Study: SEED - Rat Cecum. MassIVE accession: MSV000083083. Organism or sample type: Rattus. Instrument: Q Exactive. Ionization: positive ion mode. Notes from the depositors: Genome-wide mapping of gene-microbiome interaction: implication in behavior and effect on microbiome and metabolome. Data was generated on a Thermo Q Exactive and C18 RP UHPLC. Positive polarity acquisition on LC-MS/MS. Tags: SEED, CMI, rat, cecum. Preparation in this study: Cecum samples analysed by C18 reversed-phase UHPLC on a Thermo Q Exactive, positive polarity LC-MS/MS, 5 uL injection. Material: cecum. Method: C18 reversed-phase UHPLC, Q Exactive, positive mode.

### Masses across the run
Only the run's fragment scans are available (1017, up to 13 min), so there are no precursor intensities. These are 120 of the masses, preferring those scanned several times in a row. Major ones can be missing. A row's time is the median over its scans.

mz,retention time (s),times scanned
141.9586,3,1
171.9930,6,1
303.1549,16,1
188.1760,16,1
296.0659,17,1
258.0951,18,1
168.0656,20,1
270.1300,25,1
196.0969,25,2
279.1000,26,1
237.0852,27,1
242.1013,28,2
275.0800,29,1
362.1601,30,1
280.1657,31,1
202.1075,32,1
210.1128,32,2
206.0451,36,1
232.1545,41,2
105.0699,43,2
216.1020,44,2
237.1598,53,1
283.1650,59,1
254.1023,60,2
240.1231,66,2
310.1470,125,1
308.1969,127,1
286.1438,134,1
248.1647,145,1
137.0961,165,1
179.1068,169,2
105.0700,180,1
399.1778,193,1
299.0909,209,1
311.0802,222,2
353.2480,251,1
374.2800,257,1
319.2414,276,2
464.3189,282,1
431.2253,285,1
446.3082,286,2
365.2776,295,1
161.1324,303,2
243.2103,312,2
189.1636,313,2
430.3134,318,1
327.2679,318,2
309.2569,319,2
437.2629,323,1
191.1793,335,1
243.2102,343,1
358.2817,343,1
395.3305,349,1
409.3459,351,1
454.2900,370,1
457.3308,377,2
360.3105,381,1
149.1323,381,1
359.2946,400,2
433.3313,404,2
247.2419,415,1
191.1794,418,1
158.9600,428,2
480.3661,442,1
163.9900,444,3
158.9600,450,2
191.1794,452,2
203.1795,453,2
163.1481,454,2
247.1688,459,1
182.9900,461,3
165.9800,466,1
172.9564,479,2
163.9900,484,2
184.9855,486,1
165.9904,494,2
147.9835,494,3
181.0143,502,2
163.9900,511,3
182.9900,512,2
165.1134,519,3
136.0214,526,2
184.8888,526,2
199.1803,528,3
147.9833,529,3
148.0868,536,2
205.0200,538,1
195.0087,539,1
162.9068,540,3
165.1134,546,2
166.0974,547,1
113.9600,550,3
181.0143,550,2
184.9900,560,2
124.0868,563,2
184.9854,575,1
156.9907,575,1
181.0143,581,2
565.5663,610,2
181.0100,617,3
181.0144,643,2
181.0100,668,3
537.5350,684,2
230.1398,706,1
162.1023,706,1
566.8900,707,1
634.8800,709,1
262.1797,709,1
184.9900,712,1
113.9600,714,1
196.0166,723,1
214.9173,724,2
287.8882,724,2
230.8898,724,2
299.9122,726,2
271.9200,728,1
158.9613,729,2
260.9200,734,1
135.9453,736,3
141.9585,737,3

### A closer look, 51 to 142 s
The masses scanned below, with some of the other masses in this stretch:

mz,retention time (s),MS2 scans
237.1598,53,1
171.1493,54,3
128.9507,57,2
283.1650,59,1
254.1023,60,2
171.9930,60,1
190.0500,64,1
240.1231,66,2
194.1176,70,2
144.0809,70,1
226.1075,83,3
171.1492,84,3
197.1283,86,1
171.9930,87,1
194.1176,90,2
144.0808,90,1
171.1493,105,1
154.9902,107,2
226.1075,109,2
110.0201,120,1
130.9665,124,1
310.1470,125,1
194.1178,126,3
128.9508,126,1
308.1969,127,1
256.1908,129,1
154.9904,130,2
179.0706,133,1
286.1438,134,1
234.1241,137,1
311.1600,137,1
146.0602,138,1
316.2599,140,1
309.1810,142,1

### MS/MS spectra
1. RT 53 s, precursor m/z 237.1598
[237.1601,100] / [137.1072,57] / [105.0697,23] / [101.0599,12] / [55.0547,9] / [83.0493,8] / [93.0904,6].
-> Likely formula C13H20N2O2 ([M+H]+, ion C13H21N2O2+). This scan alone may not settle the call. (p = 0.84).
Peaks:
55.0547 C4H7+ (loss of C9H14N2O2)
83.0493 C5H7O+ (loss of C8H14N2O)
101.0599 C5H9O2+ (loss of C8H12N2)
105.0697 C8H9+ (loss of C5H12N2O2)
137.1072 C8H13N2+ (loss of C5H8O2)
237.1601 C13H21N2O2+ (precursor)

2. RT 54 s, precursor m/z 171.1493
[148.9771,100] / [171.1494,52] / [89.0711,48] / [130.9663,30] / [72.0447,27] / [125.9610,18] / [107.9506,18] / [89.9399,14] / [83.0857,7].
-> Ion formula probably C9H19N2O+. Much of the strong signal is not assigned to this ion.

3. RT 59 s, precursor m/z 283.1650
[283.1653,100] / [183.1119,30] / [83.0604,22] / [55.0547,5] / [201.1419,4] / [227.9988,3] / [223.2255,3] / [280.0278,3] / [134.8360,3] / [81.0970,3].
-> Ion formula probably C14H23N2O4+. This scan alone may not settle the call. (p = 0.70).
Peaks:
55.0547 C4H7+
83.0604 C4H7N2+
183.1119 C9H15N2O2+ (loss of C5H8O2)
283.1653 C14H23N2O4+ (precursor)

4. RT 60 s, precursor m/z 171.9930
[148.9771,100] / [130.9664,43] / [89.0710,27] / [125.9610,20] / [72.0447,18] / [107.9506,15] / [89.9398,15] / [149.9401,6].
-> Reads as inorganic or metal-containing ion. (p = 0.80)

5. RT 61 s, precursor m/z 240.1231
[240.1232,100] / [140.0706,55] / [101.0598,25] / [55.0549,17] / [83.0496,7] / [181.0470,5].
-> Likely formula C12H17NO4 ([M+H]+, ion C12H18NO4+). This scan alone may not settle the call. (p = 0.79).
Peaks:
55.0549 C4H7+ (loss of C8H11NO4)
83.0496 C5H7O+ (loss of C7H11NO3)
101.0598 C5H9O2+ (loss of C7H9NO2)
140.0706 C7H10NO2+ (loss of C5H8O2)
240.1232 C12H18NO4+ (precursor)

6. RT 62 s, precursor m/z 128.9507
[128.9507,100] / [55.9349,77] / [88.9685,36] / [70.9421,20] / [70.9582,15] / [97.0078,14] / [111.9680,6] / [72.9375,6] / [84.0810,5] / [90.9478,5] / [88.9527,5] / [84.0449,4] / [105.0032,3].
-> Reads as inorganic or metal-containing ion. (p = 0.80)

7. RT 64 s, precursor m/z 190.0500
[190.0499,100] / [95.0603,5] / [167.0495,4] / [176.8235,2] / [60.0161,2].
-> Ion formula C10H8NO3+; adduct and structure open. This scan alone may not settle the call.

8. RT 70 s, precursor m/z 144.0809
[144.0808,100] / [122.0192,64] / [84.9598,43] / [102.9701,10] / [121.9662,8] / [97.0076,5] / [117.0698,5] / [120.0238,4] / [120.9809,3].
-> Reads as inorganic or metal-containing ion. This scan alone may not settle the call. (p = 0.78)

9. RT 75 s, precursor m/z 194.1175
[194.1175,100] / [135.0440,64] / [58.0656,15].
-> Tentatively (4-carboxyphenyl)methyl-trimethylazanium, C[N+](C)(C)Cc1ccc(C(=O)O)cc1 (C11H16NO2, [M]+). (p = 0.58).
Peaks:
58.0656 C3H8N+ (loss of C8H8O2)
135.0440 C8H7O2+ (loss of C3H9N)
194.1175 C11H16NO2+ (precursor)
Structure candidates for C11H16NO2 [M]+, most likely first:
(4-carboxyphenyl)methyl-trimethylazanium, C[N+](C)(C)Cc1ccc(C(=O)O)cc1 (0.58)
(3-carboxyphenyl)methyl-trimethylazanium, C[N+](C)(C)Cc1cccc(C(=O)O)c1 (0.06)
something else (0.36)

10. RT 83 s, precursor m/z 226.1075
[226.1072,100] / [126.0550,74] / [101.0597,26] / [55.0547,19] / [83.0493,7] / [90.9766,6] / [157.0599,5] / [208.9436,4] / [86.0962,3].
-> Ion formula probably C11H16NO4+. (p = 0.63).
Peaks:
55.0547 C4H7+ (loss of C7H9NO4)
83.0493 C5H7O+ (loss of C6H9NO3)
86.0962 C5H12N+ (loss of C6H4O4)
101.0597 C5H9O2+ (loss of C6H7NO2)
126.0550 C6H8NO2+ (loss of C5H8O2)
226.1072 C11H16NO4+ (precursor)
Structure candidates for C11H15NO4 [M+H]+, most likely first:
5-(3-hydroxy-2-methyl-4-oxo-1-pyridinyl)pentanoic acid, Cc1c(O)c(=O)ccn1CCCCC(=O)O (0.35)
something else (0.65)

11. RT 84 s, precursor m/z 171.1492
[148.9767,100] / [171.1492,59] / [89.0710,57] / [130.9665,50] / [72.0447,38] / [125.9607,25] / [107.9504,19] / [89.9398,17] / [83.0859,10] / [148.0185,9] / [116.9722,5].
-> Ion formula probably C9H19N2O+. Much of the strong signal is not assigned to this ion.

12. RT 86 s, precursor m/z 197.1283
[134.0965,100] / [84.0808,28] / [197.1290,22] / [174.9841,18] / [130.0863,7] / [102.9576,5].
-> Likely alpha-Amino-1H-pyrrole-1-hexanoic acid, NC(CCCCn1cccc1)C(=O)O (C10H16N2O2, [M+H]+). (p = 0.72). Likely class: Carboxylic acids and derivatives.
Peaks:
84.0808 C5H10N+ (loss of C5H7NO2)
130.0863 C6H12NO2+ (loss of C4H5N)
134.0965 C9H12N+ (loss of CH5NO2)
197.1290 C10H17N2O2+ (precursor)
Structure candidates for C10H16N2O2 [M+H]+, most likely first:
alpha-Amino-1H-pyrrole-1-hexanoic acid, NC(CCCCn1cccc1)C(=O)O (0.72)
something else (0.28)

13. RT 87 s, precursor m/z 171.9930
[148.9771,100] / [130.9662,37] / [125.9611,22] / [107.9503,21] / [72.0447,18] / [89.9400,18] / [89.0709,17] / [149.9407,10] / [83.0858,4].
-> Reads as inorganic or metal-containing ion. (p = 0.80)

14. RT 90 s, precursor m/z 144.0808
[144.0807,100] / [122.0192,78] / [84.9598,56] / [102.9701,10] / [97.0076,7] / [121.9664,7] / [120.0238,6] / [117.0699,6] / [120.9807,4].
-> Reads as inorganic or metal-containing ion. This scan alone may not settle the call. (p = 0.77)

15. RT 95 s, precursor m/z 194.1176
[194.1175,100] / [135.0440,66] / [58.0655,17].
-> Tentatively (4-carboxyphenyl)methyl-trimethylazanium, C[N+](C)(C)Cc1ccc(C(=O)O)cc1 (C11H16NO2, [M]+). (p = 0.58).
Peaks:
58.0655 C3H8N+ (loss of C8H8O2)
135.0440 C8H7O2+ (loss of C3H9N)
194.1175 C11H16NO2+ (precursor)
Structure candidates for C11H16NO2 [M]+, most likely first:
(4-carboxyphenyl)methyl-trimethylazanium, C[N+](C)(C)Cc1ccc(C(=O)O)cc1 (0.58)
(3-carboxyphenyl)methyl-trimethylazanium, C[N+](C)(C)Cc1cccc(C(=O)O)c1 (0.06)
something else (0.36)

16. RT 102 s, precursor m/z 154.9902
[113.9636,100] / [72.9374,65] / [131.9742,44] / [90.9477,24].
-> Reads as inorganic or metal-containing ion. (p = 0.80)

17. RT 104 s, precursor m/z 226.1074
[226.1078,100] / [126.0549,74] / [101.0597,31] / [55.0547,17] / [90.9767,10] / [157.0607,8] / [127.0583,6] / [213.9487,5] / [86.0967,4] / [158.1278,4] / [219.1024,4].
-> Ion formula probably C11H16NO4+. (p = 0.63).
Peaks:
55.0547 C4H7+ (loss of C7H9NO4)
86.0967 C5H12N+ (loss of C6H4O4)
101.0597 C5H9O2+ (loss of C6H7NO2)
126.0549 C6H8NO2+ (loss of C5H8O2)
226.1078 C11H16NO4+ (precursor)
Structure candidates for C11H15NO4 [M+H]+, most likely first:
5-(3-hydroxy-2-methyl-4-oxo-1-pyridinyl)pentanoic acid, Cc1c(O)c(=O)ccn1CCCCC(=O)O (0.35)
something else (0.65)

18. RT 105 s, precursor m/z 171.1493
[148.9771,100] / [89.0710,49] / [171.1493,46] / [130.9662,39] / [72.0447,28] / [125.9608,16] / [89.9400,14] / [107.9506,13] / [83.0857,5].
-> Ion formula probably C9H19N2O+. Much of the strong signal is not assigned to this ion.

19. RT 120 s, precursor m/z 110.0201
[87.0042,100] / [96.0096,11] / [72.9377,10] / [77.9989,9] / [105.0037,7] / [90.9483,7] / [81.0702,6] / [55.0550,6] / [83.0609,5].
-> Reads as inorganic or metal-containing ion. This scan alone may not settle the call. (p = 0.90)

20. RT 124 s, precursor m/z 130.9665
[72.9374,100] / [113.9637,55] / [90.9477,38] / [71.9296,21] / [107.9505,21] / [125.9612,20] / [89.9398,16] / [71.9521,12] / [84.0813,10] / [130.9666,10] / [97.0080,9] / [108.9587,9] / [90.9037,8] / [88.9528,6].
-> Reads as inorganic or metal-containing ion. (p = 0.80)

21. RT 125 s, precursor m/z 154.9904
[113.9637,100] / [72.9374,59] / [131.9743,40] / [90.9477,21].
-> Reads as inorganic or metal-containing ion. (p = 0.80)

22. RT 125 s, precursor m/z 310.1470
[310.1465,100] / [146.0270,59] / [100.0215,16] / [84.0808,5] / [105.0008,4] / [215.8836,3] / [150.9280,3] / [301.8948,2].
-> Ion formula probably C16H24NO3S+. This scan alone may not settle the call. (p = 0.80).
Peaks:
84.0808 C5H10N+
100.0215 C4H6NS+
105.0008 C3H5O2S+
146.0270 C5H8NO2S+ (loss of C11H16O)
310.1465 C16H24NO3S+ (precursor)
Structure candidates for C16H23NO3S [M+H]+, most likely first:
CCC(C)(C)c1ccc(OCC2NC(C(=O)O)CS2)cc1 (0.24)
Cc1ccc(C(C)(C)C)c(OCC2NC(C(=O)O)CS2)c1 (0.07)
something else (0.69)

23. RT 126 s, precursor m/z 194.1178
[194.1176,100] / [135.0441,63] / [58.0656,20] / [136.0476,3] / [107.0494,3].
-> Tentatively (4-carboxyphenyl)methyl-trimethylazanium, C[N+](C)(C)Cc1ccc(C(=O)O)cc1 (C11H16NO2, [M]+). (p = 0.58).
Peaks:
58.0656 C3H8N+ (loss of C8H8O2)
107.0494 C7H7O+ (loss of C4H9NO)
135.0441 C8H7O2+ (loss of C3H9N)
194.1176 C11H16NO2+ (precursor)
Structure candidates for C11H16NO2 [M]+, most likely first:
(4-carboxyphenyl)methyl-trimethylazanium, C[N+](C)(C)Cc1ccc(C(=O)O)cc1 (0.58)
(3-carboxyphenyl)methyl-trimethylazanium, C[N+](C)(C)Cc1cccc(C(=O)O)c1 (0.06)
something else (0.36)

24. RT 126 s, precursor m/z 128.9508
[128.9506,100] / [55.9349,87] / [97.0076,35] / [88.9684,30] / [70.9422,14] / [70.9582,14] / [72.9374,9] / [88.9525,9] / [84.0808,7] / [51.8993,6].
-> Reads as inorganic or metal-containing ion. (p = 0.80)

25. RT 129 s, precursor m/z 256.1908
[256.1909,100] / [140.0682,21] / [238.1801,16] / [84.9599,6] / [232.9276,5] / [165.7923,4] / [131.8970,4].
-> Ion formula C14H26NO3+; adduct and structure open. This scan alone may not settle the call.

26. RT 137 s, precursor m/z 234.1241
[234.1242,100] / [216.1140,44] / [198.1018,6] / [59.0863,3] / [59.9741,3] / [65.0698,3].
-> Likely formula C12H15N3O2 ([M+H]+, ion C12H16N3O2+). This scan alone may not settle the call. (p = 0.81).
Peaks:
59.0863 C4H11+ (loss of C8H5N3O2)
198.1018 C12H12N3+ (loss of 2 H2O)
216.1140 C12H14N3O+ (loss of H2O)
234.1242 C12H16N3O2+ (precursor)

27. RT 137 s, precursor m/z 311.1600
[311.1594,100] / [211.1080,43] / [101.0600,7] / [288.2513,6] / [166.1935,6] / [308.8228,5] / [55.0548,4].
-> Likely formula C15H22N2O5 ([M+H]+, ion C15H23N2O5+). This scan alone may not settle the call. (p = 0.70).
Peaks:
55.0548 C4H7+
101.0600 C5H9O2+
211.1080 C10H15N2O3+ (loss of C5H8O2)
311.1594 C15H23N2O5+ (precursor)

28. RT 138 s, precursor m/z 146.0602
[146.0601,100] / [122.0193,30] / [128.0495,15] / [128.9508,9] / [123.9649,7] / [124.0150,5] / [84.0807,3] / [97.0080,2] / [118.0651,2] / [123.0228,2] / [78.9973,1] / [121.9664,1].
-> Ion formula C9H8NO+; adduct and structure open.

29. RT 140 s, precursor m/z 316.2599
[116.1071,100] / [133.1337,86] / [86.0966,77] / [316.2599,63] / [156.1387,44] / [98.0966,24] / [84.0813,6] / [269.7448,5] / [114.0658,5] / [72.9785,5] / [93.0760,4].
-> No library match. Formula candidates: C16H34N3O3+, score 0.47. By mass alone: 156.1387 C9H18NO+, 133.1337 C6H17N2O+, 116.1071 C6H14NO+, 98.0966 C6H12N+, 86.0966 C5H12N+, 84.0813 C5H10N+.

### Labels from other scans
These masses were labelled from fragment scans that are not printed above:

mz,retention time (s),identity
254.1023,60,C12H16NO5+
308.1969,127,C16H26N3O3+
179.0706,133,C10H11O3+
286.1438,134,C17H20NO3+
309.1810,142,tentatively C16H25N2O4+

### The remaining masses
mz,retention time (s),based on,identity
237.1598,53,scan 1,probably C13H20N2O2 [M+H]+
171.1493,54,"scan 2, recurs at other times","tentatively C9H19N2O+ (the spectrum may be mixed) (perhaps background, or a peak's tail)"
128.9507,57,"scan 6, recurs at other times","probably an inorganic or metal-containing ion (perhaps background, or a peak's tail)"
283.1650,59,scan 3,tentatively C14H23N2O4+
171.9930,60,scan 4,probably an inorganic or metal-containing ion
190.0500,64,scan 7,probably C10H8NO3+
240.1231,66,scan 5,probably C12H17NO4 [M+H]+
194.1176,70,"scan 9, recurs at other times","tentatively (4-carboxyphenyl)methyl-trimethylazanium, C11H16NO2 [M]+, usually a lab contaminant (perhaps background, or a peak's tail)"
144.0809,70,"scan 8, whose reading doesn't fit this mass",unknown
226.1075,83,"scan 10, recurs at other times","tentatively C11H16NO4+ (perhaps background, or a peak's tail)"
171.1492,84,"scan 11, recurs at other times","tentatively C9H19N2O+ (the spectrum may be mixed) (perhaps background, or a peak's tail)"
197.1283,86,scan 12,"likely alpha-Amino-1H-pyrrole-1-hexanoic acid, C10H16N2O2 [M+H]+"
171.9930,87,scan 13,probably an inorganic or metal-containing ion
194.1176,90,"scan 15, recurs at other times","tentatively (4-carboxyphenyl)methyl-trimethylazanium, C11H16NO2 [M]+, usually a lab contaminant (perhaps background, or a peak's tail)"
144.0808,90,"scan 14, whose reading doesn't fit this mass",unknown
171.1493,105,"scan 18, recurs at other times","tentatively C9H19N2O+ (the spectrum may be mixed) (perhaps background, or a peak's tail)"
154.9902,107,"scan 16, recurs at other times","probably an inorganic or metal-containing ion (perhaps background, or a peak's tail)"
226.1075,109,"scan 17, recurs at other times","tentatively C11H16NO4+ (perhaps background, or a peak's tail)"
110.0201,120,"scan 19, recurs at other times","probably an inorganic or metal-containing ion (perhaps background, or a peak's tail)"
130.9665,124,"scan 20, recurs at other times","probably an inorganic or metal-containing ion (perhaps background, or a peak's tail)"
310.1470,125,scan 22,tentatively C16H24NO3S+
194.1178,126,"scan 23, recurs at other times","tentatively (4-carboxyphenyl)methyl-trimethylazanium, C11H16NO2 [M]+, usually a lab contaminant (perhaps background, or a peak's tail)"
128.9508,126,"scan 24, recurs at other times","probably an inorganic or metal-containing ion (perhaps background, or a peak's tail)"
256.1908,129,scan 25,probably C14H26NO3+
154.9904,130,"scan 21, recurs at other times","probably an inorganic or metal-containing ion (perhaps background, or a peak's tail)"
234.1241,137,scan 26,probably C12H15N3O2 [M+H]+
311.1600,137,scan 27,probably C15H22N2O5 [M+H]+
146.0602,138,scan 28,probably C9H8NO+
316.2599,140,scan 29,unknown